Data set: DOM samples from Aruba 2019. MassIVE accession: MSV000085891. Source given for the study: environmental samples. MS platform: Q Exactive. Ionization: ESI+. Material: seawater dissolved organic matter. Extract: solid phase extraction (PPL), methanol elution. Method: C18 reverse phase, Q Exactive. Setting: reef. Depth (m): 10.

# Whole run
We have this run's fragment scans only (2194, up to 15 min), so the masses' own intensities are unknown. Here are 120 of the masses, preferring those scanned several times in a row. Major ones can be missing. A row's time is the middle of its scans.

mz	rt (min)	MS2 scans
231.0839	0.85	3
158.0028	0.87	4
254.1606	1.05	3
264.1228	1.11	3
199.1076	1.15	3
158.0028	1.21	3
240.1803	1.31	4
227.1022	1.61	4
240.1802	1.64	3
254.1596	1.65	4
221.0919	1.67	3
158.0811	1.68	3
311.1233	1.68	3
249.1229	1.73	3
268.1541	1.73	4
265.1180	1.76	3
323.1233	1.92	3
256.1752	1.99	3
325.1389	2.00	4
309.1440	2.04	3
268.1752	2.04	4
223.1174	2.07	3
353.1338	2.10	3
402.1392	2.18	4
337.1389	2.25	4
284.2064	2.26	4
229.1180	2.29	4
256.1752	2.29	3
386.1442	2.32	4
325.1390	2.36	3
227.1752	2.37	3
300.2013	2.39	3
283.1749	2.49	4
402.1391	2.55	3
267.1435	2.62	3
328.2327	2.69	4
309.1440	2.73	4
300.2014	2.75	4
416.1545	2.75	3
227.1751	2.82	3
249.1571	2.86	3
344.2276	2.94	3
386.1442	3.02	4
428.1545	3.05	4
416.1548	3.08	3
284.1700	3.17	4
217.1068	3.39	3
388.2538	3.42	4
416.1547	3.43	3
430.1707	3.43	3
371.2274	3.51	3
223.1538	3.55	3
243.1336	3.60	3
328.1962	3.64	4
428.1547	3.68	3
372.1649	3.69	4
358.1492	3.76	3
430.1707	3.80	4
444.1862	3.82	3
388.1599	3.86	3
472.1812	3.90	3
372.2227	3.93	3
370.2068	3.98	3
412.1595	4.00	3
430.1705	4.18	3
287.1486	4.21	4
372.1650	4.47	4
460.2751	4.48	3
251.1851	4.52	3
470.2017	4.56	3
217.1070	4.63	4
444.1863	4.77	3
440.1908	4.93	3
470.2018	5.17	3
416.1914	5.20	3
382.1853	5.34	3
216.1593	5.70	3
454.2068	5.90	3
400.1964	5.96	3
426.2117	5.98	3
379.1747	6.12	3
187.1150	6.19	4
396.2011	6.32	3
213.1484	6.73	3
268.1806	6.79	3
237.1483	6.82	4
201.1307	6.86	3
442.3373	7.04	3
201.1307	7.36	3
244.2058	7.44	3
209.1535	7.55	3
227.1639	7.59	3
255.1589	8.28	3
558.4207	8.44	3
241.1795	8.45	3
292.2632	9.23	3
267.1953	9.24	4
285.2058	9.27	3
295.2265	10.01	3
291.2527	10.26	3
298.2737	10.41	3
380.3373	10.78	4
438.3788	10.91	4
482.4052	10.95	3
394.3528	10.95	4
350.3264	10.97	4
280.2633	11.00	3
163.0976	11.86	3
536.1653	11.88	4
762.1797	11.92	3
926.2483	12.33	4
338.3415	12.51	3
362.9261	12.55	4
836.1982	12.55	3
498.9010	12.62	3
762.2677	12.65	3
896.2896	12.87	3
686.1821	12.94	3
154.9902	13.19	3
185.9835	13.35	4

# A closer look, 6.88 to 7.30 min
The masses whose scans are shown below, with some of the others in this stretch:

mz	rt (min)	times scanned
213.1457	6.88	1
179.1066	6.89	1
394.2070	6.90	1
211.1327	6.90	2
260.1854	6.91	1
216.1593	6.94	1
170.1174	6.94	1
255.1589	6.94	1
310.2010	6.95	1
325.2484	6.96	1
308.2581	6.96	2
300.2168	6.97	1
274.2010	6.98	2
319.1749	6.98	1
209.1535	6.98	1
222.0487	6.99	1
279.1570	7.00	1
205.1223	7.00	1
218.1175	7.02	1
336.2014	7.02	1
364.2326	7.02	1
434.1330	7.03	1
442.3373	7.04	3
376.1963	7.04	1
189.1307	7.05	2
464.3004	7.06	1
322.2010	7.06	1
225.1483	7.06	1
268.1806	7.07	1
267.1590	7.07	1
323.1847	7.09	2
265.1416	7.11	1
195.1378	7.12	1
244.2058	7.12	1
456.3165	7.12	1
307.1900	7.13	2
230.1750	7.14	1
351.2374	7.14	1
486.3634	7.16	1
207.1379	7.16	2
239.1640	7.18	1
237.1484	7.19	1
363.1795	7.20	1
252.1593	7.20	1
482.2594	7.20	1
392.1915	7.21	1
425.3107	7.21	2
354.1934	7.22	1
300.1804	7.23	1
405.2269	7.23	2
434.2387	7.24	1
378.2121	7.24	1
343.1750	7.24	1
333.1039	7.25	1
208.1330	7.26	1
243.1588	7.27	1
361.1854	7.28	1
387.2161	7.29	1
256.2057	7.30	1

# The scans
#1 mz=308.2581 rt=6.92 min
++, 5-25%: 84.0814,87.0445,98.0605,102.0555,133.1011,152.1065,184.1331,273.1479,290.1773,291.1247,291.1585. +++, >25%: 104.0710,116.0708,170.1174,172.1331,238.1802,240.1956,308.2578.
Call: Composition C19H34NO2+; not identified further. Estimated probability 1.00.
Peaks:
m/z 84.0814 C5H10N+
m/z 87.0445 C4H7O2+
m/z 98.0605 C5H8NO+
m/z 102.0555 C4H8NO2+
m/z 104.0710 C4H10NO2+
m/z 116.0708 C5H10NO2+
m/z 133.1011 C10H13+
m/z 152.1065 C9H14NO+
m/z 170.1174 C9H16NO2+
m/z 172.1331 C9H18NO2+
m/z 184.1331 C10H18NO2+
m/z 238.1802 C14H24NO2+ (loss of C5H10)
m/z 240.1956 C14H26NO2+ (loss of C5H8)
m/z 308.2578 C19H34NO2+ (precursor)

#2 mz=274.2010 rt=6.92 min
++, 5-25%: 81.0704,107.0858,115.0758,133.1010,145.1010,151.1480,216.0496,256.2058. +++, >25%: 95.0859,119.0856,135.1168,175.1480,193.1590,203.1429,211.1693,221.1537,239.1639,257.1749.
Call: Likely formula C14H24O4 ([M+NH4]+, ion C14H28NO4+). Estimated probability 0.98.
Peaks:
m/z 81.0704 C6H9+
m/z 95.0859 C7H11+
m/z 107.0858 C8H11+
m/z 115.0758 C6H11O2+
m/z 119.0856 C9H11+
m/z 133.1010 C10H13+
m/z 135.1168 C10H15+
m/z 145.1010 C11H13+
m/z 151.1480 C11H19+
m/z 175.1480 C13H19+
m/z 193.1590 C13H21O+
m/z 203.1429 C14H19O+
m/z 211.1693 C13H23O2+ (loss of CH5NO2)
m/z 221.1537 C14H21O2+ (loss of 2 H2O + NH3)
m/z 239.1639 C14H23O3+ (loss of H2O + NH3)
m/z 257.1749 C14H25O4+ (loss of NH3)

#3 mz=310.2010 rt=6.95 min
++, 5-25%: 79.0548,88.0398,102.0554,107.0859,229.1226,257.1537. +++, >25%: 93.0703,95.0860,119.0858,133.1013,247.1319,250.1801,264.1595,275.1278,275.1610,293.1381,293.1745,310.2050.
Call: Mass differences fit NH3 to 293.1745, C2H6O to 264.1595, C2H4O2 to 250.1801. Small ions: 133.1013 C10H13+, 119.0858 C9H11+, 107.0859 C8H11+, 102.0554 C4H8NO2+, 95.0860 C7H11+, 93.0703 C7H9+, 88.0398 C3H6NO2+, 79.0548 C6H7+.

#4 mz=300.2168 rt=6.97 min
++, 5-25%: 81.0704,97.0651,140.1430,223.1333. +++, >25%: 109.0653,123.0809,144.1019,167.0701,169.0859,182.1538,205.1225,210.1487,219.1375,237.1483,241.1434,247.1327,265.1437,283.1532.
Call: Best ion formula, uncertain: C16H30NO4+. Estimated probability 0.65.
Peaks:
m/z 81.0704 C6H9+
m/z 97.0651 C6H9O+
m/z 109.0653 C7H9O+
m/z 123.0809 C8H11O+
m/z 169.0859 C9H13O3+
m/z 182.1538 C11H20NO+
m/z 205.1225 C13H17O2+
m/z 210.1487 C12H20NO2+ (loss of C4H10O2)
m/z 219.1375 C14H19O2+
m/z 223.1333 C13H19O3+
m/z 237.1483 C14H21O3+
m/z 241.1434 C13H21O4+ (loss of C3H9N)

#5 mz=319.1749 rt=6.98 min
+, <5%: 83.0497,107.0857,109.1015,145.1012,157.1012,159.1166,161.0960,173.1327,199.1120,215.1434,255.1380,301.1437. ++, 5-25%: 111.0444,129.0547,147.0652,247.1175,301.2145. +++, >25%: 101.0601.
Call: Likely formula C15H26O7 ([M+H]+, ion C15H27O7+). Estimated probability 0.89.
Peaks:
m/z 83.0497 C5H7O+
m/z 101.0601 C5H9O2+
m/z 111.0444 C6H7O2+
m/z 129.0547 C6H9O3+
m/z 147.0652 C6H11O4+
m/z 247.1175 C11H19O6+ (loss of C4H8O)
Chance of each structure for C15H26O7 [M+H]+:
5-[6-(4-hydroxybutoxy)-6-oxohexanoyl]oxypentanoic acid, O=C(O)CCCCOC(=O)CCCCC(=O)OCCCCO, p=14%
not listed, p=86%

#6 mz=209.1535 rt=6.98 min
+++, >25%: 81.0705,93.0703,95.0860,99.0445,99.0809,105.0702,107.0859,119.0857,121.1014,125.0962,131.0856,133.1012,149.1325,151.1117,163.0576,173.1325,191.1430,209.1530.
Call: Composition C13H21O2+; not identified further. Estimated probability 1.00.
Peaks:
m/z 81.0705 C6H9+
m/z 93.0703 C7H9+
m/z 95.0860 C7H11+
m/z 99.0445 C5H7O2+
m/z 99.0809 C6H11O+
m/z 105.0702 C8H9+
m/z 107.0859 C8H11+
m/z 119.0857 C9H11+ (loss of C4H10O2)
m/z 121.1014 C9H13+ (loss of C4H8O2)
m/z 125.0962 C8H13O+ (loss of C5H8O)
m/z 131.0856 C10H11+
m/z 133.1012 C10H13+ (loss of C3H8O2)
m/z 149.1325 C11H17+ (loss of C2H4O2)
m/z 151.1117 C10H15O+ (loss of C3H6O)
m/z 173.1325 C13H17+ (loss of 2 H2O)
m/z 191.1430 C13H19O+ (loss of H2O)
m/z 209.1530 C13H21O2+ (precursor)

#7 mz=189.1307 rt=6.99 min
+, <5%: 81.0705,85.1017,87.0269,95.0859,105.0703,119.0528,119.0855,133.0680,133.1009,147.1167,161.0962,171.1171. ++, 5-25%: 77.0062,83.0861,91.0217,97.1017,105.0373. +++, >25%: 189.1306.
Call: Likely formula C10H20OS ([M+H]+, ion C10H21OS+). Estimated probability 0.85.
Peaks:
m/z 77.0062 C2H5OS+
m/z 81.0705 C6H9+
m/z 83.0861 C6H11+
m/z 85.1017 C6H13+
m/z 87.0269 C4H7S+
m/z 91.0217 C3H7OS+ (loss of C7H14)
m/z 95.0859 C7H11+
m/z 97.1017 C7H13+ (loss of C3H8OS)
m/z 105.0373 C4H9OS+ (loss of C6H12)
m/z 119.0528 C5H11OS+ (loss of C5H10)
m/z 133.0680 C6H13OS+ (loss of C4H8)
m/z 189.1306 C10H21OS+ (precursor)
Chance of each structure for C10H20OS [M+H]+:
CCCCCCCCCC=S=O (in silico), p=14%
not listed, p=86%

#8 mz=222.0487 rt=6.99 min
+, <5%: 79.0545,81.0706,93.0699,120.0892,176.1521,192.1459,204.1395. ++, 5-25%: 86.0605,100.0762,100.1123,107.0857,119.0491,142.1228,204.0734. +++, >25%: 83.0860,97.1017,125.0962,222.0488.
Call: Likely formula C8H16BrNO ([M+H]+, ion C8H17BrNO+). Estimated probability 0.90. Class: Fatty Acyls.
Peaks:
m/z 79.0545 C6H7+
m/z 81.0706 C6H9+
m/z 83.0860 C6H11+
m/z 86.0605 C4H8NO+
m/z 93.0699 C7H9+
m/z 97.1017 C7H13+
m/z 100.0762 C5H10NO+
m/z 100.1123 C6H14N+
m/z 107.0857 C8H11+
m/z 142.1228 C8H16NO+ (loss of HBr)
m/z 222.0488 C8H17BrNO+ (precursor)
Chance of each structure for C8H16BrNO [M+H]+:
8-bromooctanamide, NC(=O)CCCCCCCBr, p=50%
not listed, p=50%

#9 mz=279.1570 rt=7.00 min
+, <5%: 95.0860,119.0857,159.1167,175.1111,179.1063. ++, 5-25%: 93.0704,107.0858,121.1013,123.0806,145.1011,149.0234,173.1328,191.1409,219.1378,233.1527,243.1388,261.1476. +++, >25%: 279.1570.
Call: Elutes with scan 2, and together they fit one molecule, C14H24O4, as [M+NH4]+ there and [M+Na]+ here. So this ion is probably C14H24NaO4+.
Peaks:
m/z 93.0704 C7H9+
m/z 95.0860 C7H11+
m/z 107.0858 C8H11+
m/z 119.0857 C9H11+
m/z 121.1013 C9H13+
m/z 123.0806 C8H11O+
m/z 145.1011 C11H13+
m/z 159.1167 C12H15+
m/z 173.1328 C13H17+
m/z 175.1111 C12H15O+
m/z 179.1063 C11H15O2+
m/z 191.1409 C11H20NaO+ (loss of C3H4O3)
m/z 219.1378 C14H19O2+
m/z 261.1476 C14H22NaO3+ (loss of H2O)
m/z 279.1570 C14H24NaO4+ (precursor)

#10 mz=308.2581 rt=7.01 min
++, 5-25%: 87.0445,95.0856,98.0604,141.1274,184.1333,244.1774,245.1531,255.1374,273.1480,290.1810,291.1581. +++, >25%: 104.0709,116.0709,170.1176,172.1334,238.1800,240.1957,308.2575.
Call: Best ion formula, uncertain: C19H34NO2+. Estimated probability 0.80.
Peaks:
m/z 87.0445 C4H7O2+
m/z 95.0856 C7H11+
m/z 98.0604 C5H8NO+
m/z 104.0709 C4H10NO2+
m/z 116.0709 C5H10NO2+
m/z 141.1274 C9H17O+
m/z 170.1176 C9H16NO2+
m/z 172.1334 C9H18NO2+
m/z 184.1333 C10H18NO2+
m/z 238.1800 C14H24NO2+ (loss of C5H10)
m/z 240.1957 C14H26NO2+ (loss of C5H8)
m/z 308.2575 C19H34NO2+ (precursor)

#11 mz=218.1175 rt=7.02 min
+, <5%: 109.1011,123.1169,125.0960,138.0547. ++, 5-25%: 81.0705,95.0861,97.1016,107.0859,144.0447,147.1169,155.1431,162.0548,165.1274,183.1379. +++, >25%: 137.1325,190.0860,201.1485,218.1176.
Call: Best ion formula, uncertain: C13H16NO2+.

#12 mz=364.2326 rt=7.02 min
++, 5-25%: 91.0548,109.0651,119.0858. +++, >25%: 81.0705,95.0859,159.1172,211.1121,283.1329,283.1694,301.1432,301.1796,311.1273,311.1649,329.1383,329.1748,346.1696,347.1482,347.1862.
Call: Small ions: 159.1172 C12H15+, 119.0858 C9H11+, 109.0651 C7H9O+, 95.0859 C7H11+, 91.0548 C7H7+.

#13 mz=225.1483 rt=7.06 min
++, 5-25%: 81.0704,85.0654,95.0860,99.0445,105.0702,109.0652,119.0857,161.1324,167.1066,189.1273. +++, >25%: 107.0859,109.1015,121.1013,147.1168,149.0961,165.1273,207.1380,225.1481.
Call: Composition C13H21O3+; not identified further. May be an in-source fragment. Estimated probability 1.00.
Peaks:
m/z 81.0704 C6H9+
m/z 85.0654 C5H9O+
m/z 95.0860 C7H11+
m/z 99.0445 C5H7O2+
m/z 105.0702 C8H9+
m/z 107.0859 C8H11+
m/z 109.0652 C7H9O+
m/z 109.1015 C8H13+
m/z 119.0857 C9H11+
m/z 121.1013 C9H13+
m/z 147.1168 C11H15+ (loss of C2H6O3)
m/z 149.0961 C10H13O+ (loss of C3H8O2)
m/z 161.1324 C12H17+ (loss of CH2O2 + H2O)
m/z 165.1273 C11H17O+ (loss of C2H4O2)
m/z 167.1066 C10H15O2+ (loss of C3H6O)
m/z 189.1273 C13H17O+ (loss of 2 H2O)
m/z 207.1380 C13H19O2+ (loss of H2O)
m/z 225.1481 C13H21O3+ (precursor)

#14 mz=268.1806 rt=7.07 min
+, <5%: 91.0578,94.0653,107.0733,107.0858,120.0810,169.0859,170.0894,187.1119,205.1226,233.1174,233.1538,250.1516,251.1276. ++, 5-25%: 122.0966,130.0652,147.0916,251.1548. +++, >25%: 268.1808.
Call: Likely formula C17H21N3 ([M+H]+, ion C17H22N3+). Estimated probability 0.99. Class: Benzene and substituted derivatives.
Peaks:
m/z 107.0858 C8H11+
m/z 120.0810 C8H10N+
m/z 122.0966 C8H12N+
m/z 130.0652 C9H8N+
m/z 147.0916 C9H11N2+
m/z 251.1548 C17H19N2+ (loss of NH3)
m/z 268.1808 C17H22N3+ (precursor)
Chance of each structure for C17H21N3 [M+H]+:
1,2-bis(2-ethylphenyl)guanidine, CCc1ccccc1N=C(N)Nc1ccccc1CC, p=10%
not listed, p=90%

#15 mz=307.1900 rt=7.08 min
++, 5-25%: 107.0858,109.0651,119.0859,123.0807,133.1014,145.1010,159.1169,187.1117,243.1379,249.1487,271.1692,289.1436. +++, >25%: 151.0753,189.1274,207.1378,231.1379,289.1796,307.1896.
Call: Composition C18H27O4+; not identified further. Estimated probability 1.00.
Peaks:
m/z 107.0858 C8H11+
m/z 109.0651 C7H9O+
m/z 119.0859 C9H11+
m/z 123.0807 C8H11O+
m/z 133.1014 C10H13+
m/z 145.1010 C11H13+
m/z 151.0753 C9H11O2+
m/z 159.1169 C12H15+
m/z 187.1117 C13H15O+
m/z 189.1274 C13H17O+
m/z 207.1378 C13H19O2+
m/z 231.1379 C15H19O2+ (loss of C3H8O2)
m/z 243.1379 C16H19O2+
m/z 249.1487 C15H21O3+ (loss of C3H6O)
m/z 271.1692 C18H23O2+ (loss of 2 H2O)
m/z 289.1796 C18H25O3+ (loss of H2O)
m/z 307.1896 C18H27O4+ (precursor)

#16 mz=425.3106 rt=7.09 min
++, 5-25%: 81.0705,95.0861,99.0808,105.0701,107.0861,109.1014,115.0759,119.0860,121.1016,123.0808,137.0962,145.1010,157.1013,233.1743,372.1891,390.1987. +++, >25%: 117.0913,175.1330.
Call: Likely PPG (7), CC(O)COC(C)COC(C)COC(C)COC(C)COC(C)COC(C)CO or a close isomer (C21H44O8, [M+H]+). Estimated probability 0.79. Class: Organooxygen compounds.
Peaks:
m/z 81.0705 C6H9+
m/z 95.0861 C7H11+
m/z 99.0808 C6H11O+
m/z 105.0701 C8H9+
m/z 107.0861 C8H11+
m/z 109.1014 C8H13+
m/z 115.0759 C6H11O2+
m/z 117.0913 C6H13O2+
m/z 119.0860 C9H11+
m/z 121.1016 C9H13+
m/z 123.0808 C8H11O+
m/z 137.0962 C9H13O+
m/z 145.1010 C11H13+
m/z 157.1013 C12H13+
m/z 175.1330 C9H19O3+
m/z 233.1743 C12H25O4+
Chance of each structure for C21H44O8 [M+H]+:
PPG (7), CC(O)COC(C)COC(C)COC(C)COC(C)COC(C)COC(C)CO, p=29%
CC(O)COCC(C)OCC(C)OCC(C)OCC(C)OCC(C)OCC(C)O, p=5%
OCCCOCCCOCCCOCCCOCCCOCCCOCCCO, p=4%
not listed, p=62%

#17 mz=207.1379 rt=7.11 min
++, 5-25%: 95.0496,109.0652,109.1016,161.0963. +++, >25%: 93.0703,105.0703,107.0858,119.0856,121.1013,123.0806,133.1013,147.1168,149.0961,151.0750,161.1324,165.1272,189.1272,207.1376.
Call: Composition C13H19O2+; not identified further. Estimated probability 1.00.
Peaks:
m/z 93.0703 C7H9+
m/z 95.0496 C6H7O+
m/z 105.0703 C8H9+
m/z 107.0858 C8H11+
m/z 109.0652 C7H9O+ (loss of C6H10O)
m/z 109.1016 C8H13+ (loss of C5H6O2)
m/z 119.0856 C9H11+ (loss of C4H8O2)
m/z 121.1013 C9H13+ (loss of C4H6O2)
m/z 123.0806 C8H11O+ (loss of C5H8O)
m/z 133.1013 C10H13+ (loss of C3H6O2)
m/z 147.1168 C11H15+ (loss of C2H4O2)
m/z 149.0961 C10H13O+ (loss of C3H6O)
m/z 151.0750 C9H11O2+ (loss of C4H8)
m/z 161.0963 C11H13O+ (loss of C2H6O)
m/z 161.1324 C12H17+ (loss of CH2O2)
m/z 165.1272 C11H17O+ (loss of C2H2O)
m/z 189.1272 C13H17O+ (loss of H2O)
m/z 207.1376 C13H19O2+ (precursor)

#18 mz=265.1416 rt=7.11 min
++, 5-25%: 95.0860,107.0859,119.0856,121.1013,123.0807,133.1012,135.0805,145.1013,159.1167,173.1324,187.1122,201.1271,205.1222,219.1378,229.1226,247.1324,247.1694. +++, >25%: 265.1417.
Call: Mass differences fit H2O to 247.1324, CH2O2 to 219.1378, CH2O2 + H2O to 201.1271. Small ions: 173.1324 C13H17+, 159.1167 C12H15+, 135.0805 C9H11O+, 133.1012 C10H13+, 123.0807 C8H11O+, 121.1013 C9H13+, 119.0856 C9H11+, 107.0859 C8H11+, 95.0860 C7H11+.

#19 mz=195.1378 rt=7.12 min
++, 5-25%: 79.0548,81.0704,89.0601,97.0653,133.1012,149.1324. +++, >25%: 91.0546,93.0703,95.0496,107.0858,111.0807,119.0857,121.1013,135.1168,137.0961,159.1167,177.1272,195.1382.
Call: Composition C12H19O2+; not identified further. Estimated probability 1.00.
Peaks:
m/z 79.0548 C6H7+
m/z 81.0704 C6H9+
m/z 91.0546 C7H7+
m/z 93.0703 C7H9+
m/z 95.0496 C6H7O+
m/z 97.0653 C6H9O+ (loss of C6H10O)
m/z 107.0858 C8H11+ (loss of C4H8O2)
m/z 111.0807 C7H11O+ (loss of C5H8O)
m/z 119.0857 C9H11+ (loss of C3H8O2)
m/z 121.1013 C9H13+ (loss of C3H6O2)
m/z 133.1012 C10H13+ (loss of C2H6O2)
m/z 135.1168 C10H15+ (loss of C2H4O2)
m/z 137.0961 C9H13O+ (loss of C3H6O)
m/z 149.1324 C11H17+ (loss of CH2O2)
m/z 159.1167 C12H15+ (loss of 2 H2O)
m/z 177.1272 C12H17O+ (loss of H2O)
m/z 195.1382 C12H19O2+ (precursor)

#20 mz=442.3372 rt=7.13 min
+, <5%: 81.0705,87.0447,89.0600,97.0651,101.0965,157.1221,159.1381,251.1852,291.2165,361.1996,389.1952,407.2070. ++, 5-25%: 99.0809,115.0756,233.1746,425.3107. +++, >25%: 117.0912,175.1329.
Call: Likely PPG (7), CC(O)COC(C)COC(C)COC(C)COC(C)COC(C)COC(C)CO (C21H44O8, [M+NH4]+). Estimated probability 0.76. Class: Organooxygen compounds.
Peaks:
m/z 99.0809 C6H11O+
m/z 115.0756 C6H11O2+
m/z 117.0912 C6H13O2+
m/z 175.1329 C9H19O3+
m/z 233.1746 C12H25O4+
m/z 251.1852 C12H27O5+
m/z 425.3107 C21H45O8+ (loss of NH3)
Chance of each structure for C21H44O8 [M+NH4]+:
PPG (7), CC(O)COC(C)COC(C)COC(C)COC(C)COC(C)COC(C)CO, p=76%
CC(O)COCC(C)OCC(C)OCC(C)OCC(C)OCC(C)OCC(C)O, p=4%
not listed, p=20%

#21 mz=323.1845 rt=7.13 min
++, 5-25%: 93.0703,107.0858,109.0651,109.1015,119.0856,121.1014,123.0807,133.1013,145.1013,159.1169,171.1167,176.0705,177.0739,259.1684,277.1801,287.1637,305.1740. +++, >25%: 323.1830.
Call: Mass differences fit H2O to 305.1740, 2 H2O to 287.1637, CH2O2 to 277.1801, CH2O2 + H2O to 259.1684. Small ions: 171.1167 C13H15+, 159.1169 C12H15+, 145.1013 C11H13+, 133.1013 C10H13+, 123.0807 C8H11O+, 121.1014 C9H13+, 119.0856 C9H11+, 109.1015 C8H13+, 109.0651 C7H9O+, 107.0858 C8H11+, 93.0703 C7H9+.

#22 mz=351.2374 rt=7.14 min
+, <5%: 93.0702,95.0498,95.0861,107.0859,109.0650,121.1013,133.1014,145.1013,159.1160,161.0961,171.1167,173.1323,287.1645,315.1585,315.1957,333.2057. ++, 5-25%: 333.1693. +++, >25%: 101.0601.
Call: Best ion formula, uncertain: C17H35O7+. This ion alone may not settle the call. Estimated probability 0.60.
Peaks:
m/z 101.0601 C5H9O2+
m/z 107.0859 C8H11+

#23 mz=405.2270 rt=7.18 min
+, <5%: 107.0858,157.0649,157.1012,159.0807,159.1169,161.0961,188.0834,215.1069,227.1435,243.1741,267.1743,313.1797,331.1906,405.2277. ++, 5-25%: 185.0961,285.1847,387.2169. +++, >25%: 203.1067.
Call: Composition C23H33O6+; not identified further. Estimated probability 1.00.
Peaks:
m/z 157.1012 C12H13+
m/z 185.0961 C13H13O+
m/z 203.1067 C13H15O2+
m/z 267.1743 C19H23O+
m/z 285.1847 C19H25O2+
m/z 387.2169 C23H31O5+ (loss of H2O)
m/z 405.2277 C23H33O6+ (precursor)

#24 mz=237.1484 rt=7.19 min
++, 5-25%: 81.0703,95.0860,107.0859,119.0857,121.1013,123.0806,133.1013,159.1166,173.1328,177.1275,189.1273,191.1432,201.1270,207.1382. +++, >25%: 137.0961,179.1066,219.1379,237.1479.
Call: Likely formula C14H20O3 ([M+H]+, ion C14H21O3+). Estimated probability 0.86.
Peaks:
m/z 81.0703 C6H9+
m/z 95.0860 C7H11+
m/z 107.0859 C8H11+
m/z 119.0857 C9H11+
m/z 121.1013 C9H13+
m/z 123.0806 C8H11O+
m/z 133.1013 C10H13+
m/z 137.0961 C9H13O+
m/z 159.1166 C12H15+ (loss of C2H6O3)
m/z 173.1328 C13H17+ (loss of CH2O2 + H2O)
m/z 177.1275 C12H17O+ (loss of C2H4O2)
m/z 179.1066 C11H15O2+ (loss of C3H6O)
m/z 189.1273 C13H17O+ (loss of CH4O2)
m/z 191.1432 C13H19O+ (loss of CH2O2)
m/z 201.1270 C14H17O+ (loss of 2 H2O)
m/z 207.1382 C13H19O2+ (loss of CH2O)
m/z 219.1379 C14H19O2+ (loss of H2O)
m/z 237.1479 C14H21O3+ (precursor)
Chance of each structure for C14H20O3 [M+H]+:
CC(=O)C=C(C)C12OOC(C=C1C)CC2(C)C, p=39%
CC(=O)C=C(C)C12OC1(C)C1OC1CC2(C)C, p=7%
CC(=O)C=CC12OC1(C)C1(CCC2(C)C)CO1, p=5%
not listed, p=49%

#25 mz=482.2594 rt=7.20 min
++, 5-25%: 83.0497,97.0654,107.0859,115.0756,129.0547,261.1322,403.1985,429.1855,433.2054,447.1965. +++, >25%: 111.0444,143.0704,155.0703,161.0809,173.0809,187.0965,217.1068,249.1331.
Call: Likely formula C21H36O11 ([M+NH4]+, ion C21H40NO11+). Estimated probability 0.89.
Peaks:
m/z 83.0497 C5H7O+
m/z 97.0654 C6H9O+
m/z 107.0859 C8H11+
m/z 111.0444 C6H7O2+
m/z 115.0756 C6H11O2+
m/z 129.0547 C6H9O3+
m/z 143.0704 C7H11O3+
m/z 155.0703 C8H11O3+
m/z 161.0809 C7H13O4+
m/z 173.0809 C8H13O4+
m/z 187.0965 C9H15O4+
m/z 217.1068 C10H17O5+
m/z 249.1331 C11H21O6+

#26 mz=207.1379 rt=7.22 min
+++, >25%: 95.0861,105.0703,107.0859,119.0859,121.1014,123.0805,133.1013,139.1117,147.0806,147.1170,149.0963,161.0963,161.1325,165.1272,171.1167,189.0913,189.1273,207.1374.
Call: Composition C13H19O2+; not identified further. Estimated probability 1.00.
Peaks:
m/z 95.0861 C7H11+
m/z 105.0703 C8H9+
m/z 107.0859 C8H11+
m/z 119.0859 C9H11+ (loss of C4H8O2)
m/z 121.1014 C9H13+ (loss of C4H6O2)
m/z 123.0805 C8H11O+ (loss of C5H8O)
m/z 133.1013 C10H13+ (loss of C3H6O2)
m/z 139.1117 C9H15O+ (loss of C4H4O)
m/z 147.0806 C10H11O+ (loss of C3H8O)
m/z 147.1170 C11H15+ (loss of C2H4O2)
m/z 149.0963 C10H13O+ (loss of C3H6O)
m/z 161.0963 C11H13O+ (loss of C2H6O)
m/z 161.1325 C12H17+ (loss of CH2O2)
m/z 165.1272 C11H17O+ (loss of C2H2O)
m/z 171.1167 C13H15+ (loss of 2 H2O)
m/z 189.1273 C13H17O+ (loss of H2O)
m/z 207.1374 C13H19O2+ (precursor)

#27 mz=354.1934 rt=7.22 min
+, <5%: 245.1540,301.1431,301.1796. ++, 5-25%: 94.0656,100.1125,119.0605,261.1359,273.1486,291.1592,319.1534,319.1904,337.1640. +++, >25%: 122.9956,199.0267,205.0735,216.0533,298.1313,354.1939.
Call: Ranked ion formulas (unconfirmed): C18H29ClN3O2+ 0.31. Mass differences fit C4H8 to 298.1313. Small ions: 119.0605 C7H7N2+, 100.1125 C6H14N+, 94.0656 C6H8N+.

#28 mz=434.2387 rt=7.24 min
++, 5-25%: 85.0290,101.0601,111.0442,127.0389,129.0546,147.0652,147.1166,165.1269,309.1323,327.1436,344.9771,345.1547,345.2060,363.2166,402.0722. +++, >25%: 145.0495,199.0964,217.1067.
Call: Likely formula C20H32O9 ([M+NH4]+, ion C20H36NO9+). Estimated probability 0.83.
Peaks:
m/z 85.0290 C4H5O2+
m/z 101.0601 C5H9O2+
m/z 111.0442 C6H7O2+
m/z 127.0389 C6H7O3+
m/z 129.0546 C6H9O3+
m/z 145.0495 C6H9O4+
m/z 147.0652 C6H11O4+
m/z 147.1166 C11H15+
m/z 165.1269 C11H17O+
m/z 199.0964 C10H15O4+
m/z 217.1067 C10H17O5+
m/z 345.1547 C16H25O8+ (loss of C4H11NO)

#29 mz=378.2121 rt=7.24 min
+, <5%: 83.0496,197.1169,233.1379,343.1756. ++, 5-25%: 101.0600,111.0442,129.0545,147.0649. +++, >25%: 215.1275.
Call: Likely formula C17H28O8 ([M+NH4]+, ion C17H32NO8+). Estimated probability 0.99. Class: Carboxylic acids and derivatives.
Peaks:
m/z 101.0600 C5H9O2+
m/z 111.0442 C6H7O2+
m/z 129.0545 C6H9O3+
m/z 147.0649 C6H11O4+
m/z 215.1275 C11H19O4+

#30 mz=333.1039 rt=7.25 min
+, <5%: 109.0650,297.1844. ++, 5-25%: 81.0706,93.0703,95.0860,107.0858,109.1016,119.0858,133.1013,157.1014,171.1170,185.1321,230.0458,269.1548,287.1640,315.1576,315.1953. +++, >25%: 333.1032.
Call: Small ions: 133.1013 C10H13+, 119.0858 C9H11+, 109.1016 C8H13+, 109.0650 C7H9O+, 107.0858 C8H11+, 95.0860 C7H11+, 93.0703 C7H9+.

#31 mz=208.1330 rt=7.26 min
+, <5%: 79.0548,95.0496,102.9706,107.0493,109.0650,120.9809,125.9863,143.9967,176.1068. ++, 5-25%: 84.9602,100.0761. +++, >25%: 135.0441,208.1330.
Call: Composition C12H18NO2+; not identified further. Estimated probability 1.00. Class: Benzene and substituted derivatives.
Peaks:
m/z 100.0761 C5H10NO+
m/z 135.0441 C8H7O2+ (loss of C4H11N)
m/z 208.1330 C12H18NO2+ (precursor)

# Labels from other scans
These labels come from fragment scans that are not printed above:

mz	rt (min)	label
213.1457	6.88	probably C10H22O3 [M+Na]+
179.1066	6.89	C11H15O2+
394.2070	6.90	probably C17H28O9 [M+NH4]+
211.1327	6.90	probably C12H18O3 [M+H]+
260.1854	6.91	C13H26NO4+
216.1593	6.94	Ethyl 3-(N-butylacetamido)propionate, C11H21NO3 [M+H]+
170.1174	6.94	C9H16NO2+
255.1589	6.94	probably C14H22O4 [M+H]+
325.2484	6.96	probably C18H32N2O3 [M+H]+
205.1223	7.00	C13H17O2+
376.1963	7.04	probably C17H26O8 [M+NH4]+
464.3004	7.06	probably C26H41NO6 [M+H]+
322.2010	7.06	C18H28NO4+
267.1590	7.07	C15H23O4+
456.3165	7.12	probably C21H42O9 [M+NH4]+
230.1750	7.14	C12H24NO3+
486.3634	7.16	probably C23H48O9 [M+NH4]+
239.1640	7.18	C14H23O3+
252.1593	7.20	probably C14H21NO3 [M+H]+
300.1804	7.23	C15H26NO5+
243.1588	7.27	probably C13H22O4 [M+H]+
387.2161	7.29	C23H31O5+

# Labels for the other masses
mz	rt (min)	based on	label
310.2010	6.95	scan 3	unknown
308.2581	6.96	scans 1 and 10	C19H34NO2+
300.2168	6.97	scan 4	tentatively C16H30NO4+
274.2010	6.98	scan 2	probably C14H24O4 [M+NH4]+
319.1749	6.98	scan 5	probably C15H26O7 [M+H]+
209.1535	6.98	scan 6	C13H21O2+
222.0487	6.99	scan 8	probably C8H16BrNO [M+H]+
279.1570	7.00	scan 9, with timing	probably [M+Na]+ of the molecule that gives 274.2010 (C14H24O4)
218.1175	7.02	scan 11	tentatively C13H16NO2+
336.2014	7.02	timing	probably [M+NH4]+ of the molecule that gives 319.1749 (C15H26O7)
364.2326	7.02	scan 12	unknown
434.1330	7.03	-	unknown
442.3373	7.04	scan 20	likely PPG (7), C21H44O8 [M+NH4]+, usually a lab contaminant
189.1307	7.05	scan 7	probably C10H20OS [M+H]+
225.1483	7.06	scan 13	C13H21O3+
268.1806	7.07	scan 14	probably C17H21N3 [M+H]+
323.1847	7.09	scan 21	unknown
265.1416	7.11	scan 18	unknown
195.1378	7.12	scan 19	C12H19O2+
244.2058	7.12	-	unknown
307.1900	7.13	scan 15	C18H27O4+
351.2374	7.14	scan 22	tentatively C17H35O7+
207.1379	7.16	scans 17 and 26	C13H19O2+
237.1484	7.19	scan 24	probably C14H20O3 [M+H]+
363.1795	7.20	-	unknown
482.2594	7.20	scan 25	probably C21H36O11 [M+NH4]+
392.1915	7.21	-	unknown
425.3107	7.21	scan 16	likely PPG (7) or an isomer, C21H44O8 [M+H]+, usually a lab contaminant
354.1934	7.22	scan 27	unknown
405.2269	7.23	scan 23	C23H33O6+
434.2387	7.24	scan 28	probably C20H32O9 [M+NH4]+
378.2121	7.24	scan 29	probably C17H28O8 [M+NH4]+
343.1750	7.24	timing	probably [M+H-H2O]+ of the molecule that gives 378.2121 (C17H28O8)
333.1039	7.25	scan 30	unknown
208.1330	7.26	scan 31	C12H18NO2+
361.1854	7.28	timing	probably [M+H]+ of the molecule that gives 378.2121 (C17H28O8)
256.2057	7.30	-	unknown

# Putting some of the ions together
- At 6.98 min, 2 masses probably come from one molecule, C14H24O4: 274.2010 [M+NH4]+ and 279.1570 [M+Na]+.
- At 6.98 min, 2 masses probably come from one molecule, C15H26O7: 319.1749 [M+H]+ and 336.2014 [M+NH4]+.
- At 7.24 min, 3 masses probably come from one molecule, C17H28O8: 378.2121 [M+NH4]+, 361.1854 [M+H]+ and 343.1750 [M+H-H2O]+.